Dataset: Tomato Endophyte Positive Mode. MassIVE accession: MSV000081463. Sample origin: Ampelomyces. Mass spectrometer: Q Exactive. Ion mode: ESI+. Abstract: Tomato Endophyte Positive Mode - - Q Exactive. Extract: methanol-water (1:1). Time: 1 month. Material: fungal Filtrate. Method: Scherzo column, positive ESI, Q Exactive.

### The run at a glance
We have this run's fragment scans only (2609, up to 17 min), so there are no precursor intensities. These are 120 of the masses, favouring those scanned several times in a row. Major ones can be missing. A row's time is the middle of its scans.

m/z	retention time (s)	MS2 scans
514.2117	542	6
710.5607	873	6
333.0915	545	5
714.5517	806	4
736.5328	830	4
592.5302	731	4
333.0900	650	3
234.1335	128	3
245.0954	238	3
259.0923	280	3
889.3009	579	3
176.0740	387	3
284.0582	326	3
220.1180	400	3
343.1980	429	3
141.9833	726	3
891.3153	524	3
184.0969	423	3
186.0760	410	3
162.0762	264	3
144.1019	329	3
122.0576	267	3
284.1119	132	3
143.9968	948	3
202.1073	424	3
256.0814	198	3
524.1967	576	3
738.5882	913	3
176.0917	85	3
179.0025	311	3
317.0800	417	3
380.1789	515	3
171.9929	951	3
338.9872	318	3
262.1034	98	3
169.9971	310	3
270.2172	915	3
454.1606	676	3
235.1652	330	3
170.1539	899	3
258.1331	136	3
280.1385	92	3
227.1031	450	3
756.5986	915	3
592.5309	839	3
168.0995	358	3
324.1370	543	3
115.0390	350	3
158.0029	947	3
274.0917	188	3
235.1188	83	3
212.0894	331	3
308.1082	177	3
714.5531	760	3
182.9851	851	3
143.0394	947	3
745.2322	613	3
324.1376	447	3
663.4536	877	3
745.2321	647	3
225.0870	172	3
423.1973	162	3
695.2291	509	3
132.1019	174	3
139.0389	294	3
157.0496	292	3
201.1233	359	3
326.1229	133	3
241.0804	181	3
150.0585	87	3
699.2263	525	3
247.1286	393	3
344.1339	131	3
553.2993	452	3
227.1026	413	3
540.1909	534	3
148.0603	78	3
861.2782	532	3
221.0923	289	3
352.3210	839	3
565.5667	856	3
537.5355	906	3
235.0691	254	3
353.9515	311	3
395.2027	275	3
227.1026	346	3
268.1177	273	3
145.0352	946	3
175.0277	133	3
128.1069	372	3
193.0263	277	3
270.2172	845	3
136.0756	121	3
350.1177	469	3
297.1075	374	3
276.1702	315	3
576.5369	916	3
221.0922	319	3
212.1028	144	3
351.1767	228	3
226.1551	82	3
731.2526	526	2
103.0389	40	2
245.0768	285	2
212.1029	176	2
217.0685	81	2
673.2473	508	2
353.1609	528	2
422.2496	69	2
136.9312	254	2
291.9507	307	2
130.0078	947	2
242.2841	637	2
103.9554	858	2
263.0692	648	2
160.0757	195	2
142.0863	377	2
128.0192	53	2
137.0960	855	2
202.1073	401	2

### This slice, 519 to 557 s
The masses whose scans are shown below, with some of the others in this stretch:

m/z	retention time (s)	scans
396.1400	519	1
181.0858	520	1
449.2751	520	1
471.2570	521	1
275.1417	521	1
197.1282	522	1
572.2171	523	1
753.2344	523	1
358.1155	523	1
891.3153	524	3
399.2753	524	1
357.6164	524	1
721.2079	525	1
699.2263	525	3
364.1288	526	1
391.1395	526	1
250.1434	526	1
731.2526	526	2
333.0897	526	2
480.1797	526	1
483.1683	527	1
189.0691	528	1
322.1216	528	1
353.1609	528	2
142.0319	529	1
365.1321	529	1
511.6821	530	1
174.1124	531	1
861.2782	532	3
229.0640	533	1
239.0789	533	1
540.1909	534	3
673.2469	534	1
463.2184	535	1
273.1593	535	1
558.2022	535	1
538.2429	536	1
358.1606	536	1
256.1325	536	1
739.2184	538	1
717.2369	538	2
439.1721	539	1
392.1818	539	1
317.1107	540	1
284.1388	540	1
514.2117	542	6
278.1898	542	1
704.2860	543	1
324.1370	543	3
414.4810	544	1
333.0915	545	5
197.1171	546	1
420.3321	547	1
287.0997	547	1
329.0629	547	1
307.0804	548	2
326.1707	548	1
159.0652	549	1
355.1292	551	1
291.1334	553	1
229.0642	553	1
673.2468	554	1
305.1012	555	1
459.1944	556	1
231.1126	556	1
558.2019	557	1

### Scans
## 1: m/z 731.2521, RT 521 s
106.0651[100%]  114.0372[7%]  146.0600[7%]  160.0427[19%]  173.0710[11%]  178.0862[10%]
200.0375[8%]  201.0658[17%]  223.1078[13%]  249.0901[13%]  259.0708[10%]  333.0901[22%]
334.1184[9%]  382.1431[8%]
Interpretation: Ion C33H43N6O9S2+, likely [M+H]+ of C33H42N6O9S2; structure open. Confidence 0.91. Likely class: Carboxylic acids and derivatives.
Structure candidates for C33H42N6O9S2 [M+H]+, most likely first:
- 0.15 COC(=O)C(NC(=O)C(NC(=O)C(NC(=O)C(N)c1ccccc1)C1NC(C(=O)O)C(C)(C)S1)c1ccccc1)C1NC(C(=O)O)C(C)(C)S1 (in silico)
- 0.85 none of these
Peaks:
- 106.0651 = C7H8N+
- 114.0372 = C5H8NS+
- 146.0600 = C9H8NO+
- 160.0427 = C6H10NO2S+
- 173.0710 = C10H9N2O+
- 178.0862 = C10H12NO2+
- 200.0375 = C8H10NO3S+
- 223.1078 = C11H15N2O3+

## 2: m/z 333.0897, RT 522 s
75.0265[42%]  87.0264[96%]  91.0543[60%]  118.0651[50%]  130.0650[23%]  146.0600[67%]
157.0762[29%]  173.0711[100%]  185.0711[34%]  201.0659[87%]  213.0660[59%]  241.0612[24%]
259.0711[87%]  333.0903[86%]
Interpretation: Tentative composition C16H17N2O4S+. Confidence 0.69.
Peaks:
- 75.0265 = C3H7S+
- 87.0264 = C4H7S+
- 91.0543 = C7H7+
- 118.0651 = C8H8N+
- 130.0650 = C9H8N+
- 146.0600 = C9H8NO+ (loss of C7H9NO3S)
- 157.0762 = C10H9N2+ (loss of C6H8O4S)
- 173.0711 = C10H9N2O+ (loss of C6H8O3S)
- 185.0711 = C11H9N2O+ (loss of C5H8O3S)
- 201.0659 = C11H9N2O2+ (loss of C5H8O2S)
- 213.0660 = C12H9N2O2+ (loss of C4H8O2S)
- 241.0612 = C13H9N2O3+ (loss of C3H8OS)
- 259.0711 = C13H11N2O4+ (loss of C3H6S)
- 333.0903 = precursor

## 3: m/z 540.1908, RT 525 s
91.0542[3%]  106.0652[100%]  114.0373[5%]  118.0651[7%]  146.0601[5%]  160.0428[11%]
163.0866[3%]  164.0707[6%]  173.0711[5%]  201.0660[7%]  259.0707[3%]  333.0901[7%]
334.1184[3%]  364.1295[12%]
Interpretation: Ion C26H30N5O6S+, likely [M+H]+ of C26H29N5O6S; structure open. Confidence 0.97.
Peaks:
- 106.0652 = C7H8N+
- 114.0373 = C5H8NS+
- 118.0651 = C8H8N+
- 146.0601 = C9H8NO+
- 160.0428 = C6H10NO2S+
- 164.0707 = C9H10NO2+
- 173.0711 = C10H9N2O+

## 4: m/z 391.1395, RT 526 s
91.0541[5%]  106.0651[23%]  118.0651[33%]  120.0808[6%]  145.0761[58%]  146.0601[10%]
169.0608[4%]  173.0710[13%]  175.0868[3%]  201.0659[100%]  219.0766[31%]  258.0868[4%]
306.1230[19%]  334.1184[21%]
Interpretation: Tentative composition C21H19N4O4+. Confidence 0.88.
Peaks:
- 91.0541 = C7H7+
- 106.0651 = C7H8N+
- 118.0651 = C8H8N+
- 120.0808 = C8H10N+
- 145.0761 = C9H9N2+
- 146.0601 = C9H8NO+
- 169.0608 = C7H9N2O3+
- 173.0710 = C10H9N2O+
- 201.0659 = C11H9N2O2+ (loss of C10H10N2O2)
- 219.0766 = C11H11N2O3+ (loss of C10H8N2O)
- 258.0868 = C13H12N3O3+ (loss of C8H7NO)
- 306.1230 = C18H16N3O2+ (loss of C3H3NO2)
- 334.1184 = C19H16N3O3+ (loss of C2H3NO)

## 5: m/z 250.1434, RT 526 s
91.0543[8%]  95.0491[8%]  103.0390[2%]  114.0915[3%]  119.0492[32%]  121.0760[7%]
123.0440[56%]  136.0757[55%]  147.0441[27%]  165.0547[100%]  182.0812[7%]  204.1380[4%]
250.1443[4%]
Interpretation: Composition C14H20NO3+; not identified further. Confidence 1.00. Likely class: Carboxylic acids and derivatives.
Peaks:
- 91.0543 = C7H7+ (loss of C7H13NO3)
- 95.0491 = C6H7O+ (loss of C8H13NO2)
- 119.0492 = C8H7O+ (loss of C6H13NO2)
- 123.0440 = C7H7O2+ (loss of C7H13NO)
- 136.0757 = C8H10NO+ (loss of C6H10O2)
- 147.0441 = C9H7O2+ (loss of C5H13NO)
- 165.0547 = C9H9O3+ (loss of C5H11N)
- 182.0812 = C9H12NO3+ (loss of C5H8)
- 250.1443 = precursor

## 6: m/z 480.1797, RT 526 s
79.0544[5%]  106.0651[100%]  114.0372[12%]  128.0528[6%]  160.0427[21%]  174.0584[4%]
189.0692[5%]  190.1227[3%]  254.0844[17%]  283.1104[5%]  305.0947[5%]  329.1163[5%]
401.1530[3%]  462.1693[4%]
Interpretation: Ion C22H30N3O7S+, likely [M+H]+ of C22H29N3O7S; structure open. Confidence 0.97.
Peaks:
- 79.0544 = C6H7+
- 106.0651 = C7H8N+
- 114.0372 = C5H8NS+
- 128.0528 = C6H10NS+
- 160.0427 = C6H10NO2S+
- 254.0844 = C12H16NO3S+
- 305.0947 = C15H17N2O3S+ (loss of C7H13NO4)
- 329.1163 = C14H21N2O5S+ (loss of C8H9NO2)
- 462.1693 = C22H28N3O6S+ (loss of H2O)

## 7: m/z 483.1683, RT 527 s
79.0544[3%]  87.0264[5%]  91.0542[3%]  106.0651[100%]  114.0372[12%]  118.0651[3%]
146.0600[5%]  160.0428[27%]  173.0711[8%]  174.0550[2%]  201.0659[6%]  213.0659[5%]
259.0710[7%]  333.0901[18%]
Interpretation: [M+H]+ of C24H26N4O5S; a weak lead is CC1(C)SC2C(NC(=O)C(NC(=O)C(N)c3ccccc3)c3ccccc3)C(=O)N2C1C(=O)O or something close to it. Confidence 0.52.
Structure candidates for C24H26N4O5S [M+H]+, most likely first:
- 0.33 CC1(C)SC2C(NC(=O)C(NC(=O)C(N)c3ccccc3)c3ccccc3)C(=O)N2C1C(=O)O
- 0.08 CC1(C)SC2C(NC(=O)C(N)c3ccccc3)C(=O)N2C1C(=O)NC(C(=O)O)c1ccccc1
- 0.59 none of these
Peaks:
- 87.0264 = C4H7S+
- 106.0651 = C7H8N+
- 114.0372 = C5H8NS+
- 146.0600 = C9H8NO+
- 160.0428 = C6H10NO2S+
- 173.0711 = C10H9N2O+
- 259.0710 = C13H11N2O4+
- 333.0901 = C16H17N2O4S+ (loss of C8H10N2O)

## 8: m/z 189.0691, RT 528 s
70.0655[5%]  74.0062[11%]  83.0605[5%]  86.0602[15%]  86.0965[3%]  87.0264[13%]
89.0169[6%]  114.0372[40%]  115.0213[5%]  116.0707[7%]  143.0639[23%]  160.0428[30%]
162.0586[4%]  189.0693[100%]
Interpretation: Composition C7H13N2O2S+; not identified further. Confidence 1.00. Likely class: Carboxylic acids and derivatives.
Peaks:
- 70.0655 = C4H8N+ (loss of C3H5NO2S)
- 74.0062 = C2H4NS+ (loss of C5H9NO2)
- 83.0605 = C4H7N2+ (loss of C3H6O2S)
- 86.0602 = C4H8NO+ (loss of C3H5NOS)
- 86.0965 = C5H12N+ (loss of C2HNO2S)
- 87.0264 = C4H7S+ (loss of C3H6N2O2)
- 89.0169 = C2H5N2S+ (loss of C5H8O2)
- 114.0372 = C5H8NS+ (loss of C2H5NO2)
- 115.0213 = C5H7OS+ (loss of C2H6N2O)
- 116.0707 = C5H10NO2+ (loss of C2H3NS)
- 143.0639 = C6H11N2S+ (loss of CH2O2)
- 160.0428 = C6H10NO2S+ (loss of CH3N)
- 162.0586 = C6H12NO2S+ (loss of HCN)
- 189.0693 = precursor

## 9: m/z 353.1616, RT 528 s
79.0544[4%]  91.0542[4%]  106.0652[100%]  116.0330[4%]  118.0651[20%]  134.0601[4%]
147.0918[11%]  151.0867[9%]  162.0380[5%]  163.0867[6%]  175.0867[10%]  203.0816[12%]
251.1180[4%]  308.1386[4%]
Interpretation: Candidate ion formulas, none certain: C16H22FN4O4+, score 0.69; C19H21N4O3+, score 0.10. Under C16H22FN4O4+: fragment formulas: 203.0816 C11H11N2O2+, 175.0867 C10H11N2O+, 163.0867 C9H11N2O+, 151.0867 C8H11N2O+, 147.0918 C9H11N2+, 134.0601 C8H8NO+, 118.0651 C8H8N+, 106.0652 C7H8N+. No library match.

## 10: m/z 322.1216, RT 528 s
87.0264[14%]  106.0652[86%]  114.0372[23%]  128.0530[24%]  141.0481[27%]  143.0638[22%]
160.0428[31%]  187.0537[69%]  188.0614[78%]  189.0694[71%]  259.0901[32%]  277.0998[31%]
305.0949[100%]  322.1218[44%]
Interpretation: C15H20N3O3S+ fits the precursor's mass; [M+H]+ of C15H19N3O3S. Structure not assigned.
Peaks:
- 87.0264 = C4H7S+
- 106.0652 = C7H8N+
- 114.0372 = C5H8NS+
- 128.0530 = C6H10NS+ (loss of C9H10N2O3)
- 141.0481 = C6H9N2S+ (loss of C9H11NO3)
- 143.0638 = C6H11N2S+ (loss of C9H9NO3)
- 160.0428 = C6H10NO2S+ (loss of C9H10N2O)
- 187.0537 = C7H11N2O2S+ (loss of C8H9NO)
- 189.0694 = C7H13N2O2S+ (loss of C8H7NO)
- 259.0901 = C14H15N2OS+ (loss of CH5NO2)
- 277.0998 = C14H17N2O2S+ (loss of CH3NO)
- 305.0949 = C15H17N2O3S+ (loss of NH3)
- 322.1218 = precursor

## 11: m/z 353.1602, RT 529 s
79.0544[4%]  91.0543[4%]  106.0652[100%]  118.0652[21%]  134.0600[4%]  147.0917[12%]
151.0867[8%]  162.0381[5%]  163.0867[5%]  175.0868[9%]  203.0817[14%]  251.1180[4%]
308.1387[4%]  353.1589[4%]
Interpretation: Fragments with one fitting formula: 151.0867 C8H11N2O+, 147.0917 C9H11N2+, 118.0652 C8H8N+, 106.0652 C7H8N+. Candidate ion formulas, none certain: C19H21N4O3+, score 0.19. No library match.

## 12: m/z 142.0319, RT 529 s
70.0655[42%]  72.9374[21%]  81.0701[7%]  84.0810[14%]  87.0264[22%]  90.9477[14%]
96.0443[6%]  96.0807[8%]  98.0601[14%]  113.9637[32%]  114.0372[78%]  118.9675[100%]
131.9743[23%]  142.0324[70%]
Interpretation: Tentative composition C6H8NOS+.

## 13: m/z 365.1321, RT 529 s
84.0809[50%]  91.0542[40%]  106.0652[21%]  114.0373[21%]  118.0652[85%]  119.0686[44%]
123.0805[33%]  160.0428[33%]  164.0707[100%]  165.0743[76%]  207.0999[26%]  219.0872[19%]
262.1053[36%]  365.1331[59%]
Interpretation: Fragments with one fitting formula: 123.0805 C8H11O+, 118.0652 C8H8N+, 106.0652 C7H8N+, 91.0542 C7H7+, 84.0809 C5H10N+. Commonly read as 91.0542 (benzyl or tropylium), 84.0809 (lysine or pipecolate immonium), though other structures fit. No formula scored well. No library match.

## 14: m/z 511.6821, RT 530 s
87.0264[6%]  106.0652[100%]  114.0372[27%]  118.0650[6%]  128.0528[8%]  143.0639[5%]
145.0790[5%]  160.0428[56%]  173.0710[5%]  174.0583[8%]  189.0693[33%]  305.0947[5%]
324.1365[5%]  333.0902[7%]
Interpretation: Fragments with one fitting formula: 118.0650 C8H8N+, 106.0652 C7H8N+. No formula scored well. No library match.

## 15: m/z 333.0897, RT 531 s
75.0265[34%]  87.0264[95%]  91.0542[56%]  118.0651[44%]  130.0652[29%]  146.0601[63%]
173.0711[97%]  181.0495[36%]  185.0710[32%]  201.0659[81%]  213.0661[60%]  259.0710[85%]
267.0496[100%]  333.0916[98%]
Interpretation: Tentative composition C16H17N2O4S+. Confidence 0.69.
Peaks:
- 75.0265 = C3H7S+
- 87.0264 = C4H7S+
- 91.0542 = C7H7+
- 118.0651 = C8H8N+
- 130.0652 = C9H8N+
- 146.0601 = C9H8NO+ (loss of C7H9NO3S)
- 173.0711 = C10H9N2O+ (loss of C6H8O3S)
- 181.0495 = C9H9O4+ (loss of C7H8N2S)
- 185.0710 = C11H9N2O+ (loss of C5H8O3S)
- 201.0659 = C11H9N2O2+ (loss of C5H8O2S)
- 213.0661 = C12H9N2O2+ (loss of C4H8O2S)
- 259.0710 = C13H11N2O4+ (loss of C3H6S)
- 333.0916 = precursor

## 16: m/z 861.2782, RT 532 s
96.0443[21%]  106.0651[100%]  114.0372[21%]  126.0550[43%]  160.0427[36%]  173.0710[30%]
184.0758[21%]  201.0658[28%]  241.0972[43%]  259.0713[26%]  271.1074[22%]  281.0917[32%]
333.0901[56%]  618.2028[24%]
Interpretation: Fragments with one fitting formula: 126.0550 C6H8NO2+, 106.0651 C7H8N+, 96.0443 C5H6NO+. No formula scored well. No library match.

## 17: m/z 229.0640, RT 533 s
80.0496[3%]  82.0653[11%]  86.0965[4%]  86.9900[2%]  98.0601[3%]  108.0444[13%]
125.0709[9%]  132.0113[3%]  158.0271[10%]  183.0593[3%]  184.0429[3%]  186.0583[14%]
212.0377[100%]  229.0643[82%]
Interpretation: Composition C9H13N2O3S+; not identified further. Confidence 0.99.
Peaks:
- 82.0653 = C5H8N+ (loss of C4H5NO3S)
- 108.0444 = C6H6NO+ (loss of C3H7NO2S)
- 125.0709 = C6H9N2O+ (loss of C3H4O2S)
- 158.0271 = C6H8NO2S+ (loss of C3H5NO)
- 186.0583 = C8H12NO2S+ (loss of HNCO)
- 212.0377 = C9H10NO3S+ (loss of NH3)
- 229.0643 = precursor

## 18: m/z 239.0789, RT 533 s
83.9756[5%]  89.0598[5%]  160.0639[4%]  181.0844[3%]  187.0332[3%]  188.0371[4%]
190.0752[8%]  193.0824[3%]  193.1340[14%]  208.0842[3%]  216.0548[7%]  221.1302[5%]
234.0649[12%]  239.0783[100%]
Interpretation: Composition C12H12N2NaO2+; not identified further. This ion alone may not settle the call.

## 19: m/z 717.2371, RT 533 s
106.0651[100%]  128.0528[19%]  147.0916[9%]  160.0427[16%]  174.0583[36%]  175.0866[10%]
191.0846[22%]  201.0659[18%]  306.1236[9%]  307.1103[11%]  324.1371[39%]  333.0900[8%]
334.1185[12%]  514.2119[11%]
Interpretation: Ion C32H41N6O9S2+, likely [M+H]+ of C32H40N6O9S2; structure open. Confidence 0.86.
Structure candidates for C32H40N6O9S2 [M+H]+, most likely first:
- 0.32 CC1(C)SC(CN(C(=O)O)C(=O)C(NC(=O)C(NC(=O)C(N)c2ccccc2)C2NC(C(=O)O)C(C)(C)S2)c2ccccc2)NC1C(=O)O
- 0.27 CC1(C)SC(C(NC(=O)C(NC(=O)C(NC(=O)C(N)c2ccccc2)C2NC(C(=O)O)C(C)(C)S2)c2ccccc2)C(=O)O)NC1C(=O)O
- 0.41 none of these
Peaks:
- 106.0651 = C7H8N+
- 128.0528 = C6H10NS+
- 147.0916 = C9H11N2+
- 160.0427 = C6H10NO2S+
- 174.0583 = C7H12NO2S+
- 175.0866 = C10H11N2O+

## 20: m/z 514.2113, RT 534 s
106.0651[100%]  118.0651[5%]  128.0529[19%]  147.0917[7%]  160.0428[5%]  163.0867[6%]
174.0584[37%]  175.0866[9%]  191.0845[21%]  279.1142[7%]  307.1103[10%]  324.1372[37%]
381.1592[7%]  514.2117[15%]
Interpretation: Ion C25H32N5O5S+, likely [M+H]+ of C25H31N5O5S; structure open. Confidence 0.91.
Structure candidates for C25H31N5O5S [M+H]+, most likely first:
- 0.11 CC1(C)SC(CNC(=O)C(NC(=O)CNC(=O)C(N)c2ccccc2)c2ccccc2)NC1C(=O)O (in silico)
- 0.89 none of these
Peaks:
- 106.0651 = C7H8N+
- 118.0651 = C8H8N+
- 128.0529 = C6H10NS+
- 147.0917 = C9H11N2+
- 160.0428 = C6H10NO2S+
- 163.0867 = C9H11N2O+
- 174.0584 = C7H12NO2S+
- 175.0866 = C10H11N2O+
- 191.0845 = C7H15N2O2S+
- 307.1103 = C15H19N2O3S+
- 381.1592 = C17H25N4O4S+ (loss of C8H7NO)
- 514.2117 = precursor

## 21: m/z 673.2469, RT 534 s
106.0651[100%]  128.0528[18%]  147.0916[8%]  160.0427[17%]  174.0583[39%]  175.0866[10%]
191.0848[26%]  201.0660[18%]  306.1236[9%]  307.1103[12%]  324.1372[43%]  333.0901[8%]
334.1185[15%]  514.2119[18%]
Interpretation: [M+H]+ of C31H40N6O7S2; a weak lead is CC1(C)SC(CNC(=O)C(NC(=O)C(NC(=O)C(N)c2ccccc2)C2NC(C(=O)O)C(C)(C)S2)c2ccccc2)NC1C(=O)O or something close to it. Confidence 0.52.
Structure candidates for C31H40N6O7S2 [M+H]+, most likely first:
- 0.41 CC1(C)SC(CNC(=O)C(NC(=O)C(NC(=O)C(N)c2ccccc2)C2NC(C(=O)O)C(C)(C)S2)c2ccccc2)NC1C(=O)O
- 0.59 none of these
Peaks:
- 106.0651 = C7H8N+
- 128.0528 = C6H10NS+
- 147.0916 = C9H11N2+
- 160.0427 = C6H10NO2S+
- 174.0583 = C7H12NO2S+
- 175.0866 = C10H11N2O+
- 514.2119 = C25H32N5O5S+ (loss of C6H9NO2S)

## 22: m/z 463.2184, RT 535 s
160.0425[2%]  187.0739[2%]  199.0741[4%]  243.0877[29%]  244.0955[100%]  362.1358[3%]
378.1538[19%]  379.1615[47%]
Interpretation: Candidate ion formulas, none certain: C22H31N4O7+, score 0.36. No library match.

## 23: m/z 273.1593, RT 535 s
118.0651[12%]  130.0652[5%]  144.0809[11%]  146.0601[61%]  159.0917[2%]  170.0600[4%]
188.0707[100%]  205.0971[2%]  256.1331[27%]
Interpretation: Ion C16H21N2O2+, likely [M+H]+ of C16H20N2O2; structure open. Confidence 0.96.
Peaks:
- 118.0651 = C8H8N+ (loss of C8H13NO2)
- 130.0652 = C9H8N+ (loss of C7H13NO2)
- 144.0809 = C10H10N+ (loss of C6H11NO2)
- 146.0601 = C9H8NO+ (loss of C7H13NO)
- 188.0707 = C11H10NO2+ (loss of C5H11N)
- 256.1331 = C16H18NO2+ (loss of NH3)

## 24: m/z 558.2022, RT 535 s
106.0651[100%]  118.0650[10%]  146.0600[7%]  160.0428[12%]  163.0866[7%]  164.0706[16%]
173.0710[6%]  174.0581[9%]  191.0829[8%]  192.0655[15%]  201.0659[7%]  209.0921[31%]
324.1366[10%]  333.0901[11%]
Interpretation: Ion C26H32N5O7S+, likely [M+H]+ of C26H31N5O7S; structure open. Confidence 0.86.
Structure candidates for C26H31N5O7S [M+H]+, most likely first:
- 0.20 CC1(C)SC(C(NC(=O)C(N)c2ccccc2)C(=O)NC(C(=O)NCC(=O)O)c2ccccc2)NC1C(=O)O (in silico)
- 0.80 none of these
Peaks:
- 106.0651 = C7H8N+
- 118.0650 = C8H8N+
- 146.0600 = C9H8NO+
- 160.0428 = C6H10NO2S+
- 163.0866 = C9H11N2O+
- 164.0706 = C9H10NO2+
- 173.0710 = C10H9N2O+
- 174.0581 = C7H12NO2S+
- 192.0655 = C10H10NO3+
- 209.0921 = C10H13N2O3+
- 324.1366 = C15H22N3O3S+

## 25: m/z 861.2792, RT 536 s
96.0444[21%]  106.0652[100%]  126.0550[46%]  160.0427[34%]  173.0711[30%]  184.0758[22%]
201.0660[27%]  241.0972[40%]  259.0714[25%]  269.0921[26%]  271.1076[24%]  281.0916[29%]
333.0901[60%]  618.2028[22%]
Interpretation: Fragments with one fitting formula: 126.0550 C6H8NO2+, 106.0652 C7H8N+, 96.0444 C5H6NO+. No formula scored well. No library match.

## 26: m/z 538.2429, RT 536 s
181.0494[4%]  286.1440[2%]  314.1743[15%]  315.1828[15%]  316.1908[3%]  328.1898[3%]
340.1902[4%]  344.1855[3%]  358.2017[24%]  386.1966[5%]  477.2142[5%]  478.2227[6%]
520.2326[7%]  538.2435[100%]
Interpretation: Tentative composition C22H40N3O10S+. This ion alone may not settle the call. Confidence 0.63.
Peaks:
- 181.0494 = C9H9O4+
- 315.1828 = C19H25NO3+•
- 316.1908 = C19H26NO3+
- 386.1966 = C14H32N3O7S+ (loss of C8H8O3)
- 478.2227 = C20H36N3O8S+ (loss of C2H4O2)
- 520.2326 = C22H38N3O9S+ (loss of H2O)
- 538.2435 = precursor

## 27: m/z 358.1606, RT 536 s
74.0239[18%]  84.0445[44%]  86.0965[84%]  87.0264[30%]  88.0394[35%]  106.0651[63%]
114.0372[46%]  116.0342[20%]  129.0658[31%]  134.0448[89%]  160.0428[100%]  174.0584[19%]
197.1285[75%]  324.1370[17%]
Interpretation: Tentative composition C15H24N3O7+. The call may need more than this one scan. Confidence 0.60.
Peaks:
- 74.0239 = C2H4NO2+
- 84.0445 = C4H6NO+
- 86.0965 = C5H12N+
- 88.0394 = C3H6NO2+
- 106.0651 = C7H8N+
- 116.0342 = C4H6NO3+
- 129.0658 = C5H9N2O2+
- 134.0448 = C4H8NO4+
- 197.1285 = C10H17N2O2+ (loss of C5H7NO5)

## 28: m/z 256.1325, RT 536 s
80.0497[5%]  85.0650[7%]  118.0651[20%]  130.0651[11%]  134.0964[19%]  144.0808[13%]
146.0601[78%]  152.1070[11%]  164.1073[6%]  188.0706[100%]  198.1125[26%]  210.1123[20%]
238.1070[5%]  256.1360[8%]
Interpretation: Comes out with scan 23, and together they fit one molecule, C16H20N2O2, as [M+H]+ there and [M+H-NH3]+ here. That would make the ion C16H18NO2+.
Peaks:
- 80.0497 = C5H6N+ (loss of C11H12O2)
- 85.0650 = C5H9O+ (loss of C11H9NO)
- 118.0651 = C8H8N+ (loss of C8H10O2)
- 130.0651 = C9H8N+ (loss of C7H10O2)
- 134.0964 = C9H12N+ (loss of C7H6O2)
- 144.0808 = C10H10N+ (loss of C6H8O2)
- 146.0601 = C9H8NO+ (loss of C7H10O)
- 152.1070 = C9H14NO+ (loss of C7H4O)
- 164.1073 = C10H14NO+ (loss of C6H4O)
- 188.0706 = C11H10NO2+ (loss of C5H8)
- 256.1360 = precursor

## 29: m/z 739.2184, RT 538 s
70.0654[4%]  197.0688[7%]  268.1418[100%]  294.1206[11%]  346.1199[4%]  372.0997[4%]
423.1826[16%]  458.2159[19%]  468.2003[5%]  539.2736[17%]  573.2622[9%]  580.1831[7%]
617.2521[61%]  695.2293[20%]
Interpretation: Appears at about the same time as scan 19, and the two masses fit one molecule, C32H40N6O9S2, as [M+H]+ there and [M+Na]+ here. That would make the ion C32H40N6NaO9S2+.
Peaks:
- 70.0654 = C4H8N+
- 197.0688 = C10H10N2NaO+
- 268.1418 = C14H19N3NaO+
- 617.2521 = C30H38N6NaO5S+ (loss of C2H2O4S)
- 695.2293 = C31H40N6NaO7S2+ (loss of CO2)

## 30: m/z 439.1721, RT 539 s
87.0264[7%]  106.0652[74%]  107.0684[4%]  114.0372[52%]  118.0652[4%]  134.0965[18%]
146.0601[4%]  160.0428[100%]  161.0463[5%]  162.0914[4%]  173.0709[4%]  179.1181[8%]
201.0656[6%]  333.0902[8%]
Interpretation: Fragments with one fitting formula: 134.0965 C9H12N+, 106.0652 C7H8N+. Candidate ion formulas, none certain: C21H31N2O4S2+, score 0.28. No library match.

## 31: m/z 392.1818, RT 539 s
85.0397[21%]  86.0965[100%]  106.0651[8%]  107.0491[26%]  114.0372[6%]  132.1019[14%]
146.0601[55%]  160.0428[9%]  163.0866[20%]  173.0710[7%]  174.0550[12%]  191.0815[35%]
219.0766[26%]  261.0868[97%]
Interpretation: Ion C19H26N3O6+, likely [M+H]+ of C19H25N3O6; structure open. Confidence 0.95. Likely class: Carboxylic acids and derivatives.
Peaks:
- 85.0397 = C3H5N2O+
- 86.0965 = C5H12N+
- 106.0651 = C7H8N+
- 107.0491 = C7H7O+
- 132.1019 = C6H14NO2+
- 146.0601 = C9H8NO+
- 163.0866 = C9H11N2O+
- 173.0710 = C10H9N2O+
- 174.0550 = C10H8NO2+
- 191.0815 = C10H11N2O2+
- 219.0766 = C11H11N2O3+ (loss of C8H15NO3)
- 261.0868 = C13H13N2O4+ (loss of C6H13NO2)

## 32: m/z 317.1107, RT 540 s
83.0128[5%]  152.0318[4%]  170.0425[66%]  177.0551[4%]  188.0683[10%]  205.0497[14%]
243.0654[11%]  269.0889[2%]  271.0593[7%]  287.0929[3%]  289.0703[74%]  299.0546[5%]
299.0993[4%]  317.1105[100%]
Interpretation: Ion C14H18N2NaO5+, likely [M+Na]+ of C14H18N2O5; structure open. Confidence 0.99. Likely class: Carboxylic acids and derivatives.
Structure candidates for C14H18N2O5 [M+Na]+, most likely first:
- 0.43 CC(=O)NC(CO)C(=O)NC(Cc1ccccc1)C(=O)O
- 0.04 Glutamylphenylalanine, NC(CCC(=O)NC(Cc1ccccc1)C(=O)O)C(=O)O
- 0.53 none of these
Peaks:
- 83.0128 = C4H3O2+
- 152.0318 = C5H7NNaO3+ (loss of C9H11NO2)
- 170.0425 = C5H9NNaO4+ (loss of C9H9NO)
- 177.0551 = C10H9O3+ (loss of C4H9N2NaO2)
- 188.0683 = C9H11NNaO2+ (loss of C5H7NO3)
- 205.0497 = C11H9O4+ (loss of C3H9N2NaO)
- 243.0654 = C14H11O4+
- 299.0993 = C14H16N2NaO4+ (loss of H2O)
- 317.1105 = precursor

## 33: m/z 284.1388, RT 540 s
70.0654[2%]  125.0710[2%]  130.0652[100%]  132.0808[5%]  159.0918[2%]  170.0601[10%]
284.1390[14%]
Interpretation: [M+H]+ of cyclo(L-Trp-L-Pro) (C16H17N3O2); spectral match. c1(CC2NC(=O)C3CCCN3C2=O)c[nH]c2ccccc12.
Peaks:
- 70.0654 = C4H8N+ pyrrolinium (proline/pyrrolidine immonium)
- 125.0710 = C6H9N2O+ (loss of C10H9NO)
- 130.0652 = C9H8N+ indolylmethyl (quinolinium)
- 132.0808 = C9H10N+ (piece *Cc1c[nH]c2ccccc12)
- 159.0918 = C10H11N2+ tryptophan immonium
- 170.0601 = C11H8NO+ (loss of C5H10N2O)
- 284.1390 = precursor

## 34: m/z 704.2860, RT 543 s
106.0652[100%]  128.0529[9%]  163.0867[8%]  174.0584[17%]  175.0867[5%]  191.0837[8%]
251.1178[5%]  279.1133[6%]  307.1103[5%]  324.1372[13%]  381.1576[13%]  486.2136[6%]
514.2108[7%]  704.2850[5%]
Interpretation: Ion C35H42N7O7S+, likely [M+H]+ of C35H41N7O7S; structure open. Confidence 0.77.
Peaks:
- 106.0652 = C7H8N+
- 128.0529 = C6H10NS+
- 163.0867 = C9H11N2O+
- 174.0584 = C7H12NO2S+
- 175.0867 = C10H11N2O+
- 704.2850 = precursor

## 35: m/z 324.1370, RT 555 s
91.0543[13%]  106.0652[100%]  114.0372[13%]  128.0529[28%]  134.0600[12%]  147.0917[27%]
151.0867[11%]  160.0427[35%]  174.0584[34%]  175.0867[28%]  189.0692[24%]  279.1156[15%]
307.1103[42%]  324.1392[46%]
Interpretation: Composition C15H22N3O3S+; not identified further. Confidence 1.00. Likely class: Carboxylic acids and derivatives.
Peaks:
- 91.0543 = C7H7+
- 106.0652 = C7H8N+
- 114.0372 = C5H8NS+
- 128.0529 = C6H10NS+ (loss of C9H12N2O3)
- 134.0600 = C8H8NO+ (loss of C7H14N2O2S)
- 147.0917 = C9H11N2+ (loss of C6H11NO3S)
- 151.0867 = C8H11N2O+ (loss of C7H11NO2S)
- 160.0427 = C6H10NO2S+ (loss of C9H12N2O)
- 174.0584 = C7H12NO2S+ (loss of C8H10N2O)
- 175.0867 = C10H11N2O+ (loss of C5H11NO2S)
- 189.0692 = C7H13N2O2S+ (loss of C8H9NO)
- 279.1156 = C14H19N2O2S+ (loss of CH3NO)
- 307.1103 = C15H19N2O3S+ (loss of NH3)
- 324.1392 = precursor

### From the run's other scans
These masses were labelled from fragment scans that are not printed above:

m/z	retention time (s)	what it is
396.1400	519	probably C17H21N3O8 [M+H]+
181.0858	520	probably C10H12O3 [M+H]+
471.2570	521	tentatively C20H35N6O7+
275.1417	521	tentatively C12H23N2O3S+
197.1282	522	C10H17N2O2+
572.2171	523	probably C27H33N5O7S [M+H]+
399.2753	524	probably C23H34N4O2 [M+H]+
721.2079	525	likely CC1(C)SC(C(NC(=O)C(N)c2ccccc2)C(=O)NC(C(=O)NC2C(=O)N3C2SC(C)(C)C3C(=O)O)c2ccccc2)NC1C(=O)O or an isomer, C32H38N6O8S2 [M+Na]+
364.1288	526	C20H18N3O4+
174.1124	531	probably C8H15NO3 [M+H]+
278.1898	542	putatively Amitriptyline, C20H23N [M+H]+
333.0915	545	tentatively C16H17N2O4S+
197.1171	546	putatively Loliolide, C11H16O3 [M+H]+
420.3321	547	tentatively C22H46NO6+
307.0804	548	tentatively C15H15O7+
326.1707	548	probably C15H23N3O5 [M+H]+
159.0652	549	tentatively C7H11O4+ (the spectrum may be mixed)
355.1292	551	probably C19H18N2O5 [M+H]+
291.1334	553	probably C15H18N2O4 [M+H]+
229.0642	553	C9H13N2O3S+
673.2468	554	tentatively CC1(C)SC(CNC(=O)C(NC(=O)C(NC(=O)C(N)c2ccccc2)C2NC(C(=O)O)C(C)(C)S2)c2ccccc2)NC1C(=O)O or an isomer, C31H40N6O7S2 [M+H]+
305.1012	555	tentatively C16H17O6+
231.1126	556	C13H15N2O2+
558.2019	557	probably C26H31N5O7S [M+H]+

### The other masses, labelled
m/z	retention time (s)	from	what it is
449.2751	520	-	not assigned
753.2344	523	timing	probably [M+Na]+ of the molecule that gives 731.2526 (C33H42N6O9S2)
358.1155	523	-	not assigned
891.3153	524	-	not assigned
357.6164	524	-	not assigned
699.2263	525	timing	probably [M+H]+ of the molecule that gives 721.2079 (C32H38N6O8S2)
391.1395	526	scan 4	tentatively C21H19N4O4+
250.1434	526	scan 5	C14H20NO3+
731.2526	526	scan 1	probably C33H42N6O9S2 [M+H]+
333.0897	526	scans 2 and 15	tentatively C16H17N2O4S+
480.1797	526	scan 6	probably C22H29N3O7S [M+H]+
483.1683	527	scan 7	tentatively CC1(C)SC2C(NC(=O)C(NC(=O)C(N)c3ccccc3)c3ccccc3)C(=O)N2C1C(=O)O or an isomer, C24H26N4O5S [M+H]+
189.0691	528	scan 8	C7H13N2O2S+
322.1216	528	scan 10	probably C15H19N3O3S [M+H]+
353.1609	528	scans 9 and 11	not assigned
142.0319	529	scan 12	tentatively C6H8NOS+
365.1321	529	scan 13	not assigned
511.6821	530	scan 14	not assigned
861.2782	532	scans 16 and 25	not assigned
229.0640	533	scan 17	C9H13N2O3S+
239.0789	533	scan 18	probably C12H12N2NaO2+
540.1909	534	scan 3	probably C26H29N5O6S [M+H]+
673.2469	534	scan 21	tentatively CC1(C)SC(CNC(=O)C(NC(=O)C(NC(=O)C(N)c2ccccc2)C2NC(C(=O)O)C(C)(C)S2)c2ccccc2)NC1C(=O)O or an isomer, C31H40N6O7S2 [M+H]+
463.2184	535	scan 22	not assigned
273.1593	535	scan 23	probably C16H20N2O2 [M+H]+
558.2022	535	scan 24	probably C26H31N5O7S [M+H]+
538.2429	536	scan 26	tentatively C22H40N3O10S+
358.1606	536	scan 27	tentatively C15H24N3O7+
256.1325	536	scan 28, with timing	probably [M+H-NH3]+ of the molecule that gives 273.1593 (C16H20N2O2)
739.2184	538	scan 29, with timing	probably [M+Na]+ of the molecule that gives 717.2369 (C32H40N6O9S2)
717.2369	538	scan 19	probably C32H40N6O9S2 [M+H]+
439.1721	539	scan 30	not assigned
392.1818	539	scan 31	probably C19H25N3O6 [M+H]+
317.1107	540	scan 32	probably C14H18N2O5 [M+Na]+
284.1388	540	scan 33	putatively cyclo(L-Trp-L-Pro), C16H17N3O2 [M+H]+
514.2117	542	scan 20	probably C25H31N5O5S [M+H]+
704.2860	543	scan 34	probably C35H41N7O7S [M+H]+
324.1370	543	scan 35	C15H22N3O3S+
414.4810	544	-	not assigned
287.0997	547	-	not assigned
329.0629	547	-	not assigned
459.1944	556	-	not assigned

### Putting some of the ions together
- At 525 s, 2 masses probably come from one molecule, likely CC1(C)SC(C(NC(=O)C(N)c2ccccc2)C(=O)NC(C(=O)NC2C(=O)N3C2SC(C)(C)C3C(=O)O)c2ccccc2)NC1C(=O)O or an isomer (C32H38N6O8S2): 721.2079 [M+Na]+ and 699.2263 [M+H]+.
- At 526 s, 2 masses probably come from one molecule, C33H42N6O9S2: 731.2526 [M+H]+ and 753.2344 [M+Na]+.
- At 535 s, 2 masses probably come from one molecule, C16H20N2O2: 273.1593 [M+H]+ and 256.1325 [M+H-NH3]+.
- At 538 s, 2 masses probably come from one molecule, C32H40N6O9S2: 717.2369 [M+H]+ and 739.2184 [M+Na]+.